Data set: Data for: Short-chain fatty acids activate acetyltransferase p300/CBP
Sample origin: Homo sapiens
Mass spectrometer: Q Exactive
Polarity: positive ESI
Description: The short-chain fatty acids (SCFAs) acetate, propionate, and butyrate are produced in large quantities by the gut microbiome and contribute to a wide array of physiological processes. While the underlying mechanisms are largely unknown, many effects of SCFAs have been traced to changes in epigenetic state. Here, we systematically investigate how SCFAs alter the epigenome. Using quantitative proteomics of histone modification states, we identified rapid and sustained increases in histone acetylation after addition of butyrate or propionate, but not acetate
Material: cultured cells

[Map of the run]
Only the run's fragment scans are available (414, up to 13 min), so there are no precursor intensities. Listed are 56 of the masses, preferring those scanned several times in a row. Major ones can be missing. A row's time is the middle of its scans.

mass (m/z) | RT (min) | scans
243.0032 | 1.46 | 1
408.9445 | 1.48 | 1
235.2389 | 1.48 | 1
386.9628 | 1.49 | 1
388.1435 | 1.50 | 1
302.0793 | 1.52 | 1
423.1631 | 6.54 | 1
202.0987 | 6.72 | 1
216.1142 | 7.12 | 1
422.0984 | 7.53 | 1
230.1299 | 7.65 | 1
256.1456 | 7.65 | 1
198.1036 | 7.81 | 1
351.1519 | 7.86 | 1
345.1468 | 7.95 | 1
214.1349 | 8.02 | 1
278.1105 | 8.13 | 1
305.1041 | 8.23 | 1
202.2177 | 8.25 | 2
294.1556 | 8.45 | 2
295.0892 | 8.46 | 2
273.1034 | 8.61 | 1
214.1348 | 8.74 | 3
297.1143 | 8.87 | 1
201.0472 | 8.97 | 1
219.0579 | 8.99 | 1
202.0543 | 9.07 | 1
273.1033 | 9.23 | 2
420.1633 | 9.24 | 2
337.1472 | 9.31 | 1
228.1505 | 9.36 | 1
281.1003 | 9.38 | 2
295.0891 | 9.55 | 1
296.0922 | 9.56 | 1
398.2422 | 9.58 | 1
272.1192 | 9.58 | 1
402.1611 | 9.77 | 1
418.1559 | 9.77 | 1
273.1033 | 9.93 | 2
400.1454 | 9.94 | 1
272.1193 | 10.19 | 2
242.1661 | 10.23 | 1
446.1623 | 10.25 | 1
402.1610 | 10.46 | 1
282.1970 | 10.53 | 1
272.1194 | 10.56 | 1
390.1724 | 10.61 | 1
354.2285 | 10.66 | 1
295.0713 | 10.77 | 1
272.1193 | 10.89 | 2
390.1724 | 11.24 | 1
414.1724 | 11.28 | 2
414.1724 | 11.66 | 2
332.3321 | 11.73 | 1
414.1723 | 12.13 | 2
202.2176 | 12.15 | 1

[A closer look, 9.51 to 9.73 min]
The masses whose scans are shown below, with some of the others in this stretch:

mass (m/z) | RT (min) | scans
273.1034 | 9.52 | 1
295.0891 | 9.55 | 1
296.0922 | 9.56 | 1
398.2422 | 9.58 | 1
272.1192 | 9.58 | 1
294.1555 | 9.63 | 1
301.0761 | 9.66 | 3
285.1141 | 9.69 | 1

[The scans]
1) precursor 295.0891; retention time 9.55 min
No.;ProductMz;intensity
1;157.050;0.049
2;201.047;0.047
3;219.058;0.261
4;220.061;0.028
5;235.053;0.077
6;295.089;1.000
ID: Likely O=P(Oc1ccccc1)(c1ccccc1)c1ccccc1 (C18H15O2P, [M+H]+). Estimated probability 0.74. Likely class: Benzene and substituted derivatives.
Assigned peaks:
  219.058: C12H12O2P+ (loss of C6H4)
  295.089: precursor
Chance of each structure for C18H15O2P [M+H]+:
  0.74 O=P(Oc1ccccc1)(c1ccccc1)c1ccccc1
  0.26 something else

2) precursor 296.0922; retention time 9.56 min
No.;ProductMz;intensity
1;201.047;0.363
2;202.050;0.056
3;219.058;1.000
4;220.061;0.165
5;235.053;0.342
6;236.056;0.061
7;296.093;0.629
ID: [M+H]+ of C18H15O2P; best candidate, uncertain: O=P(Oc1ccccc1)(c1ccccc1)c1ccccc1. The selected precursor is its M+1 isotope peak. Estimated probability 0.58.

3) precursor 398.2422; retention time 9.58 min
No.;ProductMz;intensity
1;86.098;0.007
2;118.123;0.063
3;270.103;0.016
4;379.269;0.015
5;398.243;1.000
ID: [M+Na]+ of C21H33N3O3; best candidate, uncertain: CC(C)(C)C(=O)Nc1cc(NC(=O)C(C)(C)C)cc(NC(=O)C(C)(C)C)c1. Another ion of the same compound would help confirm this. Estimated probability 0.67.
Assigned peaks:
  86.098: C5H12N+
  118.123: C6H16NO+
  398.243: precursor

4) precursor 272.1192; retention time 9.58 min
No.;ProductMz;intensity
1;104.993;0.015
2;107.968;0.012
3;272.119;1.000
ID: Ion formula C18H14N3+; adduct and structure open. This scan alone may not settle the call.

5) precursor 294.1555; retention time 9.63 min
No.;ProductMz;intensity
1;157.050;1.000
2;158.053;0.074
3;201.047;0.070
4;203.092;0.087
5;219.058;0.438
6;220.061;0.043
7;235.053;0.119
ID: Likely Triethyl citrate, CCOC(=O)CC(O)(CC(=O)OCC)C(=O)OCC (C12H20O7, [M+NH4]+). Estimated probability 0.85.
Assigned peaks:
  203.092: C9H15O5+ (loss of C3H9NO2)
Chance of each structure for C12H20O7 [M+NH4]+:
  0.85 Triethyl citrate, CCOC(=O)CC(O)(CC(=O)OCC)C(=O)OCC
  0.15 something else

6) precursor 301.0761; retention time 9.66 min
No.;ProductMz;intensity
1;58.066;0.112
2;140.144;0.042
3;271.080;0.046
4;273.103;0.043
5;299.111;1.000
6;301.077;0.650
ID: Tentative composition C18H15NaOP+. Another ion of the same compound would help confirm this.

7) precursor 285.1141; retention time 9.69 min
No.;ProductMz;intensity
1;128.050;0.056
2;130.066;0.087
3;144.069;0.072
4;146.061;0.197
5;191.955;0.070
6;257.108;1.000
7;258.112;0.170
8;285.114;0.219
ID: Tentative composition C18H13N4+.

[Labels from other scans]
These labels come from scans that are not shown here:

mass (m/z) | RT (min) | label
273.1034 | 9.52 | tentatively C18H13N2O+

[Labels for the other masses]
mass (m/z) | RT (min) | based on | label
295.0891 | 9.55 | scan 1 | likely O=P(Oc1ccccc1)(c1ccccc1)c1ccccc1, C18H15O2P [M+H]+, usually a lab contaminant
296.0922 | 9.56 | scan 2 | perhaps an isotope peak of C18H16O2P+
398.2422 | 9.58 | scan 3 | tentatively CC(C)(C)C(=O)Nc1cc(NC(=O)C(C)(C)C)cc(NC(=O)C(C)(C)C)c1, C21H33N3O3 [M+Na]+, usually a lab contaminant
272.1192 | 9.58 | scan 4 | probably C18H14N3+
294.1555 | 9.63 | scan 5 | likely Triethyl citrate, C12H20O7 [M+NH4]+, usually a lab contaminant
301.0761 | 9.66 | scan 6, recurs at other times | tentatively C18H15NaOP+ (perhaps background, or a peak's tail)
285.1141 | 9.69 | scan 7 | tentatively C18H13N4+